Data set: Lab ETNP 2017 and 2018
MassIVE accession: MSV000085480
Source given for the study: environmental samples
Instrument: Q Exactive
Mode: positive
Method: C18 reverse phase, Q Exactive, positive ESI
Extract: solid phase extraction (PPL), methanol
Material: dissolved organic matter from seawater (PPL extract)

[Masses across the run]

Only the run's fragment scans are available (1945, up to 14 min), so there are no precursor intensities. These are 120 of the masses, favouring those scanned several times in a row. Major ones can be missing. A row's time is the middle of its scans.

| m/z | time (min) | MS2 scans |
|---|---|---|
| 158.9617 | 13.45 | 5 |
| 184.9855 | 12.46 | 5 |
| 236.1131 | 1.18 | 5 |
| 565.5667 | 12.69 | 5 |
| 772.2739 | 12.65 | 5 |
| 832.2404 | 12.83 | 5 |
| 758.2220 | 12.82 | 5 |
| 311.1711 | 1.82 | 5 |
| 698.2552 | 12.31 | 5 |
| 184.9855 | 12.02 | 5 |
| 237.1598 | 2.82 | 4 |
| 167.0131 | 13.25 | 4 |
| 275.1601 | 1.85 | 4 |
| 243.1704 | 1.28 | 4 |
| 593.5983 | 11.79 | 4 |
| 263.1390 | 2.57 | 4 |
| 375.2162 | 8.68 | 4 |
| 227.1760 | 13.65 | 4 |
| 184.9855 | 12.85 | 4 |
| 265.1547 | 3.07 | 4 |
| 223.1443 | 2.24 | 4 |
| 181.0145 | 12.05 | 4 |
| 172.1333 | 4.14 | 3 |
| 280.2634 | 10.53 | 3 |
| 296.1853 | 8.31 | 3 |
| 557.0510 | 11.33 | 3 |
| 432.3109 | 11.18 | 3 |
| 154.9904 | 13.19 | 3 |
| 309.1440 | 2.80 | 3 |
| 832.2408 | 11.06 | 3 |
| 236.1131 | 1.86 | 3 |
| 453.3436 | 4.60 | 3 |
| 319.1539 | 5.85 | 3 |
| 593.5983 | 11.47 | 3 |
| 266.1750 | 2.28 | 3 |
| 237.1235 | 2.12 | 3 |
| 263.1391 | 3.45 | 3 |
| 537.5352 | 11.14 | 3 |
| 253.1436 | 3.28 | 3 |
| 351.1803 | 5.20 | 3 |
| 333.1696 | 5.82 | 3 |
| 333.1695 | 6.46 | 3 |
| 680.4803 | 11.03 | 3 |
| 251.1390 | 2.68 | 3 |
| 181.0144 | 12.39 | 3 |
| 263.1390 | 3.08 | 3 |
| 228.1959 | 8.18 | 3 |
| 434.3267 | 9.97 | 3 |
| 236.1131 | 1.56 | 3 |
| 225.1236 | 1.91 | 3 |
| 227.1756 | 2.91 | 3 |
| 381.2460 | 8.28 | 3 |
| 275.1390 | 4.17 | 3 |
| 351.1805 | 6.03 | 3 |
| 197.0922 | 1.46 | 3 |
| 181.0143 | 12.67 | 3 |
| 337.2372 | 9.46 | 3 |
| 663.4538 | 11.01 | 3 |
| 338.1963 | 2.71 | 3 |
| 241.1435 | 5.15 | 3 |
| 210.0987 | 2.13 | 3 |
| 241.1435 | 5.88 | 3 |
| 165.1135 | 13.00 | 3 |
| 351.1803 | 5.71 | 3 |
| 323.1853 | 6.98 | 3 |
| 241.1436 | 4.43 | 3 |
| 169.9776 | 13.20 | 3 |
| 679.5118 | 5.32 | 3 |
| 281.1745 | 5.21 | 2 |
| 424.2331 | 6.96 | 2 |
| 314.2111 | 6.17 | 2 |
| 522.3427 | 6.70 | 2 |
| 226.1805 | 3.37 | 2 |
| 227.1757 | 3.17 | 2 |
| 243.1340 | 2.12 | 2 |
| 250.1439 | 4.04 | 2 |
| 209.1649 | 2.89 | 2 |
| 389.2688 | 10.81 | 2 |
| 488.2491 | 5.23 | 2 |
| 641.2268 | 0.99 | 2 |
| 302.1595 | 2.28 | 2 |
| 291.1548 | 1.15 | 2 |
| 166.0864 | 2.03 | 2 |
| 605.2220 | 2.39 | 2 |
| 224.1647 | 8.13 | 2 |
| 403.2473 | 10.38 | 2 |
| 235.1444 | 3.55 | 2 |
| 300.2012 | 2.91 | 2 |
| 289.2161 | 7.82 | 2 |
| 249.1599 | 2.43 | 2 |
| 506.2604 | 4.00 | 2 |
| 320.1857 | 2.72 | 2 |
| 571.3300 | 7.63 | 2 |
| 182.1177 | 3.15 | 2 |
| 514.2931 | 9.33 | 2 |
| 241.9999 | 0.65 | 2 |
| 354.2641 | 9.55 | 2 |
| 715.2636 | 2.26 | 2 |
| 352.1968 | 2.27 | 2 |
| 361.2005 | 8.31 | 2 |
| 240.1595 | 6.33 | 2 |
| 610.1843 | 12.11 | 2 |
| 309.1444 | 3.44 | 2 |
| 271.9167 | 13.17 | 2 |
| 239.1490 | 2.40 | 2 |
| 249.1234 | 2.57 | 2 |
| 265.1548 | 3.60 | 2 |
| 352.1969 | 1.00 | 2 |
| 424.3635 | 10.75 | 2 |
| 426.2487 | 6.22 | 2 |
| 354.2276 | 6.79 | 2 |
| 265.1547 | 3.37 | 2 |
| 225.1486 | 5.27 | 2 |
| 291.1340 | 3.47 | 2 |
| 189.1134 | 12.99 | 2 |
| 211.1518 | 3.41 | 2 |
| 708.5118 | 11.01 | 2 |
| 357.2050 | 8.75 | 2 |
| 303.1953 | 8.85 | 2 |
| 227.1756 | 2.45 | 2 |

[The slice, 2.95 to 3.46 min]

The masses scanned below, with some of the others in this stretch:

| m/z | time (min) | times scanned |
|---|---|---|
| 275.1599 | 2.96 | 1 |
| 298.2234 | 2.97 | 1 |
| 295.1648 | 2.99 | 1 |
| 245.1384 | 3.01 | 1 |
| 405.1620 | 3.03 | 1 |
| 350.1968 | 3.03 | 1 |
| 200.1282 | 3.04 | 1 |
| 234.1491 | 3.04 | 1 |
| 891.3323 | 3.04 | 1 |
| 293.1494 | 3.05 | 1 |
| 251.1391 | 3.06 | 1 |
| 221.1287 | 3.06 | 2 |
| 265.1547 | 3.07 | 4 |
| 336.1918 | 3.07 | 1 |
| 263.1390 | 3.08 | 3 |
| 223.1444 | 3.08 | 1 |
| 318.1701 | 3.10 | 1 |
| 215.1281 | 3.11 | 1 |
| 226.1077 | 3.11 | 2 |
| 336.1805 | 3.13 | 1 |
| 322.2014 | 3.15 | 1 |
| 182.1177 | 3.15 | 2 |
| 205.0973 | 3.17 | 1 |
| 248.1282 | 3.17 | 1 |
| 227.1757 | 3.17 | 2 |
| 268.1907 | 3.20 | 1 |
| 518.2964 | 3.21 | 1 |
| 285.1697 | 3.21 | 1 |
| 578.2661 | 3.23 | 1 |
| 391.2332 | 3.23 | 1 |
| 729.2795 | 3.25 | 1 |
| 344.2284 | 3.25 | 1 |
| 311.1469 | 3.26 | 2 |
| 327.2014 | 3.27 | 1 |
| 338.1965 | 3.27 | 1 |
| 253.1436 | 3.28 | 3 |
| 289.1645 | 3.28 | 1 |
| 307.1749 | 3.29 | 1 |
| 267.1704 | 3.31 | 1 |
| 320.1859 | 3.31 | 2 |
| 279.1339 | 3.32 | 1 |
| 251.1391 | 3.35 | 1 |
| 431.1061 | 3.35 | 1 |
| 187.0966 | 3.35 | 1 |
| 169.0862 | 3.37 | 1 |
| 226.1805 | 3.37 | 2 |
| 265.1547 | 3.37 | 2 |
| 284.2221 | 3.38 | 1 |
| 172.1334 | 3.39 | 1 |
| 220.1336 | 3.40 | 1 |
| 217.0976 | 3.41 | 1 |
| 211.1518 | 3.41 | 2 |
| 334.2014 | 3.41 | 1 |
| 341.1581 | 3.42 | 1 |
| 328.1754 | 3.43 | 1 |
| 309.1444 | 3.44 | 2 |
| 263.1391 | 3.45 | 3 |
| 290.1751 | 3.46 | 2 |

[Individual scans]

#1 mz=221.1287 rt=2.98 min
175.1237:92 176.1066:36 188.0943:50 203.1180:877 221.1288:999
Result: Likely formula C12H16N2O2 ([M+H]+, ion C12H17N2O2+).
Peaks:
m/z 175.1237 C11H15N2+ (loss of CH2O2)
m/z 176.1066 C11H14NO+ (loss of CH3NO)
m/z 203.1180 C12H15N2O+ (loss of H2O)
m/z 221.1288 C12H17N2O2+ precursor

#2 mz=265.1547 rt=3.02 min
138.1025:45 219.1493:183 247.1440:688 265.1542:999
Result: Likely formula C14H20N2O3 ([M+H]+, ion C14H21N2O3+).
Peaks:
m/z 219.1493 C13H19N2O+ (loss of CH2O2)
m/z 247.1440 C14H19N2O2+ (loss of H2O)
m/z 265.1542 C14H21N2O3+ precursor

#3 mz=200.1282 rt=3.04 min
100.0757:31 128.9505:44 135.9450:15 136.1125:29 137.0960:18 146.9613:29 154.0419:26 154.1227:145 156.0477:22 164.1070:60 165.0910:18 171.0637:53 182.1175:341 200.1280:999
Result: The ion is C10H18NO3+.
Peaks:
m/z 100.0757 C5H10NO+ (loss of C5H8O2)
m/z 136.1125 C9H14N+ (loss of CH2O2 + H2O)
m/z 137.0960 C9H13O+ (loss of CH5NO2)
m/z 154.1227 C9H16NO+ (loss of CH2O2)
m/z 164.1070 C10H14NO+ (loss of 2 H2O)
m/z 165.0910 C10H13O2+ (loss of H2O + NH3)
m/z 182.1175 C10H16NO2+ (loss of H2O)
m/z 200.1280 C10H18NO3+ precursor

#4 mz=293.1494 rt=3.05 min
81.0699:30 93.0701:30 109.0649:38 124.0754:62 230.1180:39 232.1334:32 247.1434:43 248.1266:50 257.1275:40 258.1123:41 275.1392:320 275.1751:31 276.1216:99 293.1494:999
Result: The ion is C15H21N2O4+.
Possible structures for C15H20N2O4 [M+H]+ (probability):
Bripiodionen, CC(C)C1OC(=C2C(=O)C(CC(N)=O)N=C2O)C=CC1C, p=0.08
Epiderstatin, CC1CC(C)C(O)=NC1=CC(=O)CC1CC(=O)N=C(O)C1, p=0.04
none of these, p=0.88
Peaks:
m/z 81.0699 C6H9+
m/z 93.0701 C7H9+
m/z 109.0649 C7H9O+ (loss of C8H12N2O3)
m/z 124.0754 C7H10NO+ (loss of C8H11NO3)
m/z 230.1180 C14H16NO2+ (loss of CH5NO2)
m/z 232.1334 C14H18NO2+ (loss of CH3NO2)
m/z 247.1434 C14H19N2O2+ (loss of CH2O2)
m/z 257.1275 C15H17N2O2+ (loss of 2 H2O)
m/z 258.1123 C15H16NO3+ (loss of H2O + NH3)
m/z 275.1392 C15H19N2O3+ (loss of H2O)
m/z 293.1494 C15H21N2O4+ precursor

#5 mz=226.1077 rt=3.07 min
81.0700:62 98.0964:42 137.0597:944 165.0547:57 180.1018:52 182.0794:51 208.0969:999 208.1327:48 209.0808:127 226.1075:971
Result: Likely formula C11H15NO4 ([M+H]+, ion C11H16NO4+).
Peaks:
m/z 81.0700 C6H9+ (loss of C5H7NO4)
m/z 98.0964 C6H12N+ (loss of C5H4O4)
m/z 137.0597 C8H9O2+ (loss of C3H7NO2)
m/z 165.0547 C9H9O3+ (loss of C2H7NO)
m/z 180.1018 C10H14NO2+ (loss of CH2O2)
m/z 208.0969 C11H14NO3+ (loss of H2O)
m/z 209.0808 C11H13O4+ (loss of NH3)
m/z 226.1075 C11H16NO4+ precursor

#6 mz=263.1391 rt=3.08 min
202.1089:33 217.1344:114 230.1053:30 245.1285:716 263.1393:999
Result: The ion is C14H19N2O3+.
Peaks:
m/z 217.1344 C13H17N2O+ (loss of CH2O2)
m/z 245.1285 C14H17N2O2+ (loss of H2O)
m/z 263.1393 C14H19N2O3+ precursor

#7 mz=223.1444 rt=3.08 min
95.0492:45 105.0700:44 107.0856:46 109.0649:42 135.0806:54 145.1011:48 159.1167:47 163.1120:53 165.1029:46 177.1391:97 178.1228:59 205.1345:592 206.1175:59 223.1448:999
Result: The ion is C12H19N2O2+.
Peaks:
m/z 95.0492 C6H7O+ (loss of C6H12N2O)
m/z 105.0700 C8H9+ (loss of C4H10N2O2)
m/z 107.0856 C8H11+ (loss of C4H8N2O2)
m/z 109.0649 C7H9O+ (loss of C5H10N2O)
m/z 135.0806 C9H11O+ (loss of C3H8N2O)
m/z 163.1120 C11H15O+ (loss of CH4N2O)
m/z 165.1029 C9H13N2O+ (loss of C3H6O)
m/z 177.1391 C11H17N2+ (loss of CH2O2)
m/z 178.1228 C11H16NO+ (loss of CH3NO)
m/z 205.1345 C12H17N2O+ (loss of H2O)
m/z 206.1175 C12H16NO2+ (loss of NH3)
m/z 223.1448 C12H19N2O2+ precursor

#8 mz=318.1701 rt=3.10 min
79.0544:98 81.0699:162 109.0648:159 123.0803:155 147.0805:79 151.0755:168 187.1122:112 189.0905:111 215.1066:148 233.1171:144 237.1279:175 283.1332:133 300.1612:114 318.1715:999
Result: The ion is C18H24NO4+.
Peaks:
m/z 79.0544 C6H7+
m/z 81.0699 C6H9+
m/z 109.0648 C7H9O+
m/z 123.0803 C8H11O+ (loss of C10H13NO3)
m/z 147.0805 C10H11O+ (loss of C8H13NO3)
m/z 151.0755 C9H11O2+ (loss of C9H13NO2)
m/z 187.1122 C13H15O+ (loss of C5H9NO3)
m/z 189.0905 C12H13O2+ (loss of C6H11NO2)
m/z 215.1066 C14H15O2+ (loss of C4H9NO2)
m/z 233.1171 C14H17O3+ (loss of C4H7NO)
m/z 237.1279 C17H17O+
m/z 283.1332 C18H19O3+ (loss of H2O + NH3)
m/z 318.1715 C18H24NO4+ precursor

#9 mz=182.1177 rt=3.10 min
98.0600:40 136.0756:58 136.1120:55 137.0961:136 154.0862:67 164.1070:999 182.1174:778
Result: Likely formula C10H15NO2 ([M+H]+, ion C10H16NO2+).
Peaks:
m/z 98.0600 C5H8NO+ (loss of C5H8O)
m/z 136.0756 C8H10NO+ (loss of C2H6O)
m/z 136.1120 C9H14N+ (loss of CH2O2)
m/z 137.0961 C9H13O+ (loss of CH3NO)
m/z 154.0862 C8H12NO2+ (loss of C2H4)
m/z 164.1070 C10H14NO+ (loss of H2O)
m/z 182.1174 C10H16NO2+ precursor

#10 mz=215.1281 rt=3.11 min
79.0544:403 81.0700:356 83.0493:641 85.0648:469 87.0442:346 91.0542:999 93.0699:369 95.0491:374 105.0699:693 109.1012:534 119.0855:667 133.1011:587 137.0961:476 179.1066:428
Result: Likely formula C11H18O4 ([M+H]+, ion C11H19O4+).
Peaks:
m/z 79.0544 C6H7+ (loss of C5H12O4)
m/z 81.0700 C6H9+ (loss of C5H10O4)
m/z 83.0493 C5H7O+ (loss of C6H12O3)
m/z 85.0648 C5H9O+ (loss of C6H10O3)
m/z 87.0442 C4H7O2+ (loss of C7H12O2)
m/z 91.0542 C7H7+
m/z 93.0699 C7H9+ (loss of C4H10O4)
m/z 95.0491 C6H7O+ (loss of C5H12O3)
m/z 105.0699 C8H9+
m/z 109.1012 C8H13+ (loss of C3H6O4)
m/z 119.0855 C9H11+
m/z 137.0961 C9H13O+ (loss of C2H6O3)
m/z 179.1066 C11H15O2+ (loss of 2 H2O)

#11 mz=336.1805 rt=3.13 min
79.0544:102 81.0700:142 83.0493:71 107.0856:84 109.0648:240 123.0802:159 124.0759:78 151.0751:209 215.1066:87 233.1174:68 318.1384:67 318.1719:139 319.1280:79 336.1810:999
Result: Tentative composition C18H26NO5+. Another ion of the same compound would help confirm this.
Peaks:
m/z 79.0544 C6H7+
m/z 81.0700 C6H9+
m/z 83.0493 C5H7O+
m/z 107.0856 C8H11+
m/z 109.0648 C7H9O+
m/z 123.0802 C8H11O+
m/z 124.0759 C7H10NO+
m/z 151.0751 C9H11O2+ (loss of C9H15NO3)
m/z 215.1066 C14H15O2+ (loss of C4H11NO3)
m/z 233.1174 C14H17O3+ (loss of C4H9NO2)
m/z 336.1810 C18H26NO5+ precursor

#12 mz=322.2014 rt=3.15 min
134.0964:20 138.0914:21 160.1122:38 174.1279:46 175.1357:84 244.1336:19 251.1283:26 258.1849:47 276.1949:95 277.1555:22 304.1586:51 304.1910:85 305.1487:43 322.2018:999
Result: Likely formula C18H27NO4 ([M+H]+, ion C18H28NO4+).
Possible structures for C18H27NO4 [M+H]+ (probability):
Croomine, CC1CC(C2CCC3N2CCCCC32CC(C)C(=O)O2)OC1=O, p=0.15
none of these, p=0.85
Peaks:
m/z 134.0964 C9H12N+ (loss of C9H16O4)
m/z 138.0914 C8H12NO+ (loss of C10H16O3)
m/z 160.1122 C11H14N+ (loss of C7H14O4)
m/z 174.1279 C12H16N+ (loss of C6H12O4)
m/z 175.1357 C12H17N+•
m/z 244.1336 C15H18NO2+
m/z 251.1283 C14H19O4+ (loss of C4H9N)
m/z 258.1849 C17H24NO+ (loss of CH2O2 + H2O)
m/z 276.1949 C17H26NO2+ (loss of CH2O2)
m/z 304.1910 C18H26NO3+ (loss of H2O)
m/z 322.2018 C18H28NO4+ precursor

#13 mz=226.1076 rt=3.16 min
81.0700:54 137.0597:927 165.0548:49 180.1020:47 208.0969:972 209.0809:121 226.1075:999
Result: Likely formula C11H15NO4 ([M+H]+, ion C11H16NO4+).
Peaks:
m/z 81.0700 C6H9+ (loss of C5H7NO4)
m/z 137.0597 C8H9O2+ (loss of C3H7NO2)
m/z 165.0548 C9H9O3+ (loss of C2H7NO)
m/z 180.1020 C10H14NO2+ (loss of CH2O2)
m/z 208.0969 C11H14NO3+ (loss of H2O)
m/z 209.0809 C11H13O4+ (loss of NH3)
m/z 226.1075 C11H16NO4+ precursor

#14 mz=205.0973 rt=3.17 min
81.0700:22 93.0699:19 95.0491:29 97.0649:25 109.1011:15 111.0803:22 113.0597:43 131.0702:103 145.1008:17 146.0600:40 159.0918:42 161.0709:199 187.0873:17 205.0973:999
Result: The ion is C11H13N2O2+.
Peaks:
m/z 81.0700 C6H9+ (loss of C5H4N2O2)
m/z 93.0699 C7H9+ (loss of C4H4N2O2)
m/z 95.0491 C6H7O+ (loss of C5H6N2O)
m/z 97.0649 C6H9O+ (loss of C5H4N2O)
m/z 109.1011 C8H13+ (loss of C3N2O2)
m/z 111.0803 C7H11O+ (loss of C4H2N2O)
m/z 113.0597 C6H9O2+ (loss of C5H4N2)
m/z 146.0600 C9H8NO+ (loss of C2H5NO)
m/z 159.0918 C10H11N2+ (loss of CH2O2)
m/z 161.0709 C9H9N2O+ (loss of C2H4O)
m/z 187.0873 C11H11N2O+ (loss of H2O)
m/z 205.0973 C11H13N2O2+ precursor

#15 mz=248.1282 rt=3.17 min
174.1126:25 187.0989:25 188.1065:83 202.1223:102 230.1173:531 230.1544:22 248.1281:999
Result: The ion is C14H18NO3+.
Peaks:
m/z 188.1065 C12H14NO+ (loss of C2H4O2)
m/z 202.1223 C13H16NO+ (loss of CH2O2)
m/z 230.1173 C14H16NO2+ (loss of H2O)
m/z 248.1281 C14H18NO3+ precursor

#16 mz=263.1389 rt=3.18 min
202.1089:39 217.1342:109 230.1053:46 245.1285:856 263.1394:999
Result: Likely formula C14H18N2O3 ([M+H]+, ion C14H19N2O3+).
Peaks:
m/z 217.1342 C13H17N2O+ (loss of CH2O2)
m/z 245.1285 C14H17N2O2+ (loss of H2O)
m/z 263.1394 C14H19N2O3+ precursor

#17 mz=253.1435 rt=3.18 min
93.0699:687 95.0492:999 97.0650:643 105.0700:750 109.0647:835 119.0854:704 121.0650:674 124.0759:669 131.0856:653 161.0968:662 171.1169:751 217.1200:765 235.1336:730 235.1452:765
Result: The ion is C14H21O4+.
Peaks:
m/z 93.0699 C7H9+ (loss of C7H12O4)
m/z 95.0492 C6H7O+ (loss of C8H14O3)
m/z 97.0650 C6H9O+ (loss of C8H12O3)
m/z 105.0700 C8H9+ (loss of C6H12O4)
m/z 109.0647 C7H9O+ (loss of C7H12O3)
m/z 119.0854 C9H11+ (loss of C5H10O4)
m/z 121.0650 C8H9O+ (loss of C6H12O3)
m/z 131.0856 C10H11+ (loss of C4H10O4)
m/z 161.0968 C11H13O+ (loss of C3H8O3)
m/z 171.1169 C13H15+
m/z 235.1336 C14H19O3+ (loss of H2O)

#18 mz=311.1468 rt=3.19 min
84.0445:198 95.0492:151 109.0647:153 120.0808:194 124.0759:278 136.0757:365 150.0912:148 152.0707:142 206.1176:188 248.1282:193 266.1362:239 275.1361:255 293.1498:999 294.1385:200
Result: Small ions: 152.0707 C8H10NO2+, 150.0912 C9H12NO+, 136.0757 C8H10NO+, 124.0759 C7H10NO+, 120.0808 C8H10N+, 109.0647 C7H9O+, 95.0492 C6H7O+, 84.0445 C4H6NO+. Often a marker: 136.0757 (tyrosine immonium), 120.0808 (phenylalanine immonium), 84.0445 (glutamate or glutamine fragment); isomers are possible.

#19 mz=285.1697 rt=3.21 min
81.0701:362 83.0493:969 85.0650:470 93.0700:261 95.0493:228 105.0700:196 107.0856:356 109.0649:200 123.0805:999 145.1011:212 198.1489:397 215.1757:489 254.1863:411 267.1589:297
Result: Mass differences fit H2O to 267.1589. Small ions: 123.0805 C8H11O+, 109.0649 C7H9O+, 107.0856 C8H11+, 105.0700 C8H9+, 95.0493 C6H7O+, 93.0700 C7H9+, 85.0650 C5H9O+, 83.0493 C5H7O+, 81.0701 C6H9+.

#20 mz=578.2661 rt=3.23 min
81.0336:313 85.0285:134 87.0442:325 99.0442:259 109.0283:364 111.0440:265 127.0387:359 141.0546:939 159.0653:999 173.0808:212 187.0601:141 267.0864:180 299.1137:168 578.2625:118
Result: Tentative composition C22H44NO16+.
Possible structures for C22H40O16 [M+NH4]+ (probability):
CCOC1OC(CO)C(OC2OC(CO)C(OC3OC(CO)C(OCC)C(O)C3O)C(O)C2O)C(O)C1O, p=0.12
CCCCOC1OC(CO)C(OC2OC(CO)C(OC3OC(CO)C(O)C(O)C3O)C(O)C2O)C(O)C1O, p=0.08
CCCCOC1OC(CO)C(O)C(OC2OC(CO)C(O)C(OC3OC(CO)C(O)C(O)C3O)C2O)C1O, p=0.05
COC1C(CO)OC(OC2C(CO)OC(OC3C(CO)OC(OC(C)C)C(O)C3O)C(O)C2O)C(O)C1O, p=0.05
CCCCOC1OC(COC2OC(CO)C(O)C(O)C2O)C(O)C(OC2OC(CO)C(O)C(O)C2O)C1O, p=0.05
none of these, p=0.65
Peaks:
m/z 81.0336 C5H5O+
m/z 85.0285 C4H5O2+
m/z 87.0442 C4H7O2+
m/z 99.0442 C5H7O2+
m/z 109.0283 C6H5O2+
m/z 111.0440 C6H7O2+
m/z 127.0387 C6H7O3+
m/z 141.0546 C7H9O3+
m/z 159.0653 C7H11O4+
m/z 173.0808 C8H13O4+
m/z 187.0601 C8H11O5+
m/z 267.0864 C13H15O6+
m/z 299.1137 C14H19O7+
m/z 578.2625 C22H44NO16+ precursor

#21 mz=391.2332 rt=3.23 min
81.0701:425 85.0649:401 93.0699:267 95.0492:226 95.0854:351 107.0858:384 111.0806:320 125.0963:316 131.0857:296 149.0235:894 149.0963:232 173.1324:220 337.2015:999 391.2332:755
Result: Tentative composition C19H35O8+.
Peaks:
m/z 81.0701 C6H9+
m/z 85.0649 C5H9O+
m/z 93.0699 C7H9+
m/z 95.0492 C6H7O+
m/z 95.0854 C7H11+
m/z 107.0858 C8H11+
m/z 111.0806 C7H11O+
m/z 125.0963 C8H13O+
m/z 131.0857 C10H11+
m/z 149.0235 C8H5O3+
m/z 149.0963 C10H13O+
m/z 173.1324 C13H17+
m/z 337.2015 C19H29O5+ (loss of 3 H2O)
m/z 391.2332 C19H35O8+ precursor

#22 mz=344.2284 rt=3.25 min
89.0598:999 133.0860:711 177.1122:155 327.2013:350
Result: [M+NH4]+ of C14H30O8: heptaethylene glycol, OCCOCCOCCOCCOCCOCCOCCO.
Possible structures for C14H30O8 [M+NH4]+ (probability):
heptaethylene glycol, OCCOCCOCCOCCOCCOCCOCCO, p=0.96
none of these, p=0.04
Peaks:
m/z 89.0598 C4H9O2+
m/z 177.1122 C8H17O4+
m/z 327.2013 C14H31O8+ (loss of NH3)

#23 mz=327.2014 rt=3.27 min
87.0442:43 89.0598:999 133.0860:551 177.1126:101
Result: Comes out with scan 22, and together they fit one molecule, C14H30O8, as [M+NH4]+ there and [M+H]+ here. So this ion is probably C14H31O8+.
Peaks:
m/z 87.0442 C4H7O2+
m/z 89.0598 C4H9O2+
m/z 177.1126 C8H17O4+ (loss of C6H14O4)

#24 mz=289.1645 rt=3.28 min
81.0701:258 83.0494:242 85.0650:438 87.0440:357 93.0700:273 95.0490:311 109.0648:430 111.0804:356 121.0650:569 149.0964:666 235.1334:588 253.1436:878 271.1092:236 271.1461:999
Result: Mass differences fit 2 H2O to 253.1436, 3 H2O to 235.1334. Small ions: 111.0804 C7H11O+, 109.0648 C7H9O+, 95.0490 C6H7O+, 93.0700 C7H9+, 87.0440 C4H7O2+, 85.0650 C5H9O+, 83.0494 C5H7O+, 81.0701 C6H9+.

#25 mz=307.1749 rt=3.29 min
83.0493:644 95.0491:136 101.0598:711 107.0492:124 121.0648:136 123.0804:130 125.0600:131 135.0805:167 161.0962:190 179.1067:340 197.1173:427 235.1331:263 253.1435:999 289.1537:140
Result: Tentative formulas, best first: C14H27O7+ 0.83. Top candidate: [M+H]+ of C14H26O7. If C14H27O7+: peaks explained: 253.1435 C14H21O4+, 235.1331 C14H19O3+, 197.1173 C11H17O3+, 179.1067 C11H15O2+, 161.0962 C11H13O+, 135.0805 C9H11O+, 125.0600 C7H9O2+, 123.0804 C8H11O+, 121.0648 C8H9O+, 107.0492 C7H7O+, 101.0598 C5H9O2+, 95.0491 C6H7O+, 83.0493 C5H7O+. Mass differences fit 3 H2O to 253.1435.

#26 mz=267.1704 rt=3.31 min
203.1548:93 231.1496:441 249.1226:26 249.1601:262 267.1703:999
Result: The ion is C14H23N2O3+.
Peaks:
m/z 203.1548 C13H19N2+ (loss of CH2O2 + H2O)
m/z 231.1496 C14H19N2O+ (loss of 2 H2O)
m/z 249.1601 C14H21N2O2+ (loss of H2O)
m/z 267.1703 C14H23N2O3+ precursor

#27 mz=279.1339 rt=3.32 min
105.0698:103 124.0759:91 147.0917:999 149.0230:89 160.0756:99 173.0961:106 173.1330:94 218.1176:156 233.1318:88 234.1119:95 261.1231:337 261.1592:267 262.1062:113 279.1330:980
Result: Tentative composition C14H19N2O4+. Likely class: Nucleoside and nucleotide analogues.
Possible structures for C14H18N2O4 [M+H]+ (probability):
alpha-ribazole, Cc1cc2ncn(C3OC(CO)C(O)C3O)c2cc1C, p=0.46
none of these, p=0.54
Peaks:
m/z 105.0698 C8H9+ (loss of C6H10N2O4)
m/z 124.0759 C7H10NO+ (loss of C7H9NO3)
m/z 147.0917 C9H11N2+ (loss of C5H8O4)
m/z 149.0230 C8H5O3+ (loss of C6H14N2O)
m/z 160.0756 C10H10NO+ (loss of C4H9NO3)
m/z 173.0961 C12H13O+ (loss of C2H6N2O3)
m/z 173.1330 C13H17+ (loss of CH2N2O4)
m/z 218.1176 C13H16NO2+ (loss of CH3NO2)
m/z 234.1119 C13H16NO3+ (loss of CH3NO)
m/z 261.1231 C14H17N2O3+ (loss of H2O)
m/z 279.1330 C14H19N2O4+ precursor

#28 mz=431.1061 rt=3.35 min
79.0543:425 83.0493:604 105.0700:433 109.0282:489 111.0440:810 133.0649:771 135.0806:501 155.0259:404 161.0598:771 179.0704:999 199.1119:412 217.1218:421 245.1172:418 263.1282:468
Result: Tentative formulas, best first: C13H24N2O12P+ 0.65; C18H20N2NaO9+ 0.09. Top candidate: [M+H]+ of C13H23N2O12P. If C13H24N2O12P+: fragments: 179.0704 C10H11O3+, 161.0598 C10H9O2+, 135.0806 C9H11O+, 133.0649 C9H9O+, 111.0440 C6H7O2+, 109.0282 C6H5O2+, 105.0700 C8H9+, 83.0493 C5H7O+, 79.0543 C6H7+.

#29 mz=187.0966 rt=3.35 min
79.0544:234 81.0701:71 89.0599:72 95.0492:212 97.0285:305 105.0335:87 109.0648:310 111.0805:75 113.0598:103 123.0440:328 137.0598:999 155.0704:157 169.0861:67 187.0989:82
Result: The ion is C9H15O4+.
Peaks:
m/z 79.0544 C6H7+ (loss of C3H8O4)
m/z 81.0701 C6H9+ (loss of C3H6O4)
m/z 89.0599 C4H9O2+ (loss of C5H6O2)
m/z 95.0492 C6H7O+ (loss of C3H8O3)
m/z 97.0285 C5H5O2+ (loss of C4H10O2)
m/z 105.0335 C7H5O+
m/z 109.0648 C7H9O+ (loss of C2H6O3)
m/z 111.0805 C7H11O+ (loss of C2H4O3)
m/z 113.0598 C6H9O2+ (loss of C3H6O2)
m/z 123.0440 C7H7O2+
m/z 137.0598 C8H9O2+
m/z 155.0704 C8H11O3+ (loss of CH4O)
m/z 169.0861 C9H13O3+ (loss of H2O)

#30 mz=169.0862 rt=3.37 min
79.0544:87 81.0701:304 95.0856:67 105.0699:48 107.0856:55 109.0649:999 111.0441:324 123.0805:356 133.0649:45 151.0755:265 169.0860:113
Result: The ion is C9H13O3+.
Peaks:
m/z 79.0544 C6H7+ (loss of C3H6O3)
m/z 81.0701 C6H9+ (loss of C3H4O3)
m/z 95.0856 C7H11+ (loss of C2H2O3)
m/z 105.0699 C8H9+ (loss of CH2O2 + H2O)
m/z 107.0856 C8H11+ (loss of CH2O3)
m/z 109.0649 C7H9O+ (loss of C2H4O2)
m/z 111.0441 C6H7O2+ (loss of C3H6O)
m/z 123.0805 C8H11O+ (loss of CH2O2)
m/z 133.0649 C9H9O+ (loss of 2 H2O)
m/z 151.0755 C9H11O2+ (loss of H2O)
m/z 169.0860 C9H13O3+ precursor

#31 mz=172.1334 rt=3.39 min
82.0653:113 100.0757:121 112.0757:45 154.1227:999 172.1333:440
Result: Likely formula C9H17NO2 ([M+H]+, ion C9H18NO2+).
Peaks:
m/z 82.0653 C5H8N+ (loss of C4H10O2)
m/z 100.0757 C5H10NO+ (loss of C4H8O)
m/z 112.0757 C6H10NO+ (loss of C3H8O)
m/z 154.1227 C9H16NO+ (loss of H2O)
m/z 172.1333 C9H18NO2+ precursor

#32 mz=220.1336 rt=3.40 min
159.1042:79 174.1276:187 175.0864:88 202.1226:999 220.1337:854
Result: Likely formula C13H17NO2 ([M+H]+, ion C13H18NO2+).
Peaks:
m/z 174.1276 C12H16N+ (loss of CH2O2)
m/z 202.1226 C13H16NO+ (loss of H2O)
m/z 220.1337 C13H18NO2+ precursor

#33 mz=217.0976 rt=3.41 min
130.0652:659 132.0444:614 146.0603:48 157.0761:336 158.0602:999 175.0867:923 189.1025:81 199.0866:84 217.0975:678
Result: The ion is C12H13N2O2+.
Peaks:
m/z 130.0652 C9H8N+ (loss of C3H5NO2)
m/z 132.0444 C8H6NO+ (loss of C4H7NO)
m/z 146.0603 C9H8NO+ (loss of C3H5NO)
m/z 157.0761 C10H9N2+ (loss of C2H4O2)
m/z 158.0602 C10H8NO+ (loss of C2H5NO)
m/z 175.0867 C10H11N2O+ (loss of C2H2O)
m/z 189.1025 C11H13N2O+ (loss of CO)
m/z 199.0866 C12H11N2O+ (loss of H2O)
m/z 217.0975 C12H13N2O2+ precursor

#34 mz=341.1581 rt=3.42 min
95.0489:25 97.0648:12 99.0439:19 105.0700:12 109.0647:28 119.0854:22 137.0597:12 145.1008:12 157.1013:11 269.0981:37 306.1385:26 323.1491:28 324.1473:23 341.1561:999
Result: Small ions: 157.1013 C12H13+, 119.0854 C9H11+, 109.0647 C7H9O+, 105.0700 C8H9+, 99.0439 C5H7O2+, 97.0648 C6H9O+, 95.0489 C6H7O+.

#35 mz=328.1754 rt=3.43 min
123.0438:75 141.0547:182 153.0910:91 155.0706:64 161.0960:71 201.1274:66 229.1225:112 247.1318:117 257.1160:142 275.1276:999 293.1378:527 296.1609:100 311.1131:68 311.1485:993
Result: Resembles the [M+NH4]+ spectrum of Isolactarorufin (CC1(C)CC2C(C1)C(C)(O)C13CC1(COC3=O)C2O, m/z 284.1856); the precursor differs by +CO2. So [M+NH4]+ of C16H22O6. The formula is firmer than the structure.
Peaks:
m/z 123.0438 C7H7O2+
m/z 161.0960 C11H13O+ (loss of C5H13NO5)
m/z 229.1225 C15H17O2+
m/z 275.1276 C16H19O4+ (loss of 2 H2O + NH3)
m/z 293.1378 C16H21O5+ (loss of H2O + NH3)
m/z 311.1485 C16H23O6+ (loss of NH3)

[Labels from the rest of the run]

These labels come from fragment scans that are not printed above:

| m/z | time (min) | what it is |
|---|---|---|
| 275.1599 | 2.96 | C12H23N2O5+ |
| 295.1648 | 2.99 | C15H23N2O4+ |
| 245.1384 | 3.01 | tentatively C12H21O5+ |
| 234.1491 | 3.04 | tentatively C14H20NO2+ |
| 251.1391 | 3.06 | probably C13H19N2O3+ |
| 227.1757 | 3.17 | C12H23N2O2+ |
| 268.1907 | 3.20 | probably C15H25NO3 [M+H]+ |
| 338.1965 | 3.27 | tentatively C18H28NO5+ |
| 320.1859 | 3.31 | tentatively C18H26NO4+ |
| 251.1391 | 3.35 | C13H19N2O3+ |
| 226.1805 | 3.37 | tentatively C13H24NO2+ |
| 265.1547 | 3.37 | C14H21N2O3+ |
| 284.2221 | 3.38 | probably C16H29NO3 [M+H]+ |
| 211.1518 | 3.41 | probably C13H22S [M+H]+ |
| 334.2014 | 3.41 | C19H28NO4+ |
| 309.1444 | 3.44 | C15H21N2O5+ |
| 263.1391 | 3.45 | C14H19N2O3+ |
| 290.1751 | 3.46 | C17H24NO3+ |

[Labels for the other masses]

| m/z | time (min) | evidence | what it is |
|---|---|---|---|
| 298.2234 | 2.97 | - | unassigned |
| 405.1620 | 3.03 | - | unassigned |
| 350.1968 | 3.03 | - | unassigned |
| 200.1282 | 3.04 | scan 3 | C10H18NO3+ |
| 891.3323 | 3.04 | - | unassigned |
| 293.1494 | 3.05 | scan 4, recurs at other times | C15H21N2O4+ (perhaps background, or a peak's tail) |
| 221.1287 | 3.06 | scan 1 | probably C12H16N2O2 [M+H]+ |
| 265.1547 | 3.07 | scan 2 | probably C14H20N2O3 [M+H]+ |
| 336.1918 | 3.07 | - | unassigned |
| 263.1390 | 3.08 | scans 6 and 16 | probably C14H18N2O3 [M+H]+ |
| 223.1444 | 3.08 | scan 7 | C12H19N2O2+ |
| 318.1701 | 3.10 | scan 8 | C18H24NO4+ |
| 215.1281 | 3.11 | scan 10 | probably C11H18O4 [M+H]+ |
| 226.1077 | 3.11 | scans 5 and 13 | probably C11H15NO4 [M+H]+ |
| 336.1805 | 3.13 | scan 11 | tentatively C18H26NO5+ |
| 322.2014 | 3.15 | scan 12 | probably C18H27NO4 [M+H]+ |
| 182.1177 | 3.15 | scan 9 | probably C10H15NO2 [M+H]+ |
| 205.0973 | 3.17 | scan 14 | C11H13N2O2+ |
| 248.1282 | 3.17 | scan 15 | C14H18NO3+ |
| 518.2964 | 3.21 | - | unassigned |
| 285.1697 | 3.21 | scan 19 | unassigned |
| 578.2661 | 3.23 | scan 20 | tentatively C22H44NO16+ |
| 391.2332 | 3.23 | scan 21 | tentatively C19H35O8+ |
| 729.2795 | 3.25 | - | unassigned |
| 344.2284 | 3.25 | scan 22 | heptaethylene glycol, C14H30O8 [M+NH4]+, usually a lab contaminant |
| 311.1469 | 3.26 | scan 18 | unassigned |
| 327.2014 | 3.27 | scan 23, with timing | probably [M+H]+ of the molecule that gives 344.2284 (heptaethylene glycol), usually a lab contaminant |
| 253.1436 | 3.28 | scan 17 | C14H21O4+ |
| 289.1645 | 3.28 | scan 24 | unassigned |
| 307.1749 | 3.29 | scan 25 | unassigned |
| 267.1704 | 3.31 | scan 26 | C14H23N2O3+ |
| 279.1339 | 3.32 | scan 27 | tentatively C14H19N2O4+ |
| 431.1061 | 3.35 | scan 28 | unassigned |
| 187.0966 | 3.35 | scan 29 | C9H15O4+ |
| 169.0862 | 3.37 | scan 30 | C9H13O3+ |
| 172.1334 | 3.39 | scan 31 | probably C9H17NO2 [M+H]+ |
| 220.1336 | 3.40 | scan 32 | probably C13H17NO2 [M+H]+ |
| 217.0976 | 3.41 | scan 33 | C12H13N2O2+ |
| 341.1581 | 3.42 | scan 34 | unassigned |
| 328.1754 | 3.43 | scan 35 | probably C16H22O6 [M+NH4]+ |

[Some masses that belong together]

- At 3.25 min, 2 masses probably come from one molecule, heptaethylene glycol (C14H30O8), usually a lab contaminant: 344.2284 [M+NH4]+ and 327.2014 [M+H]+.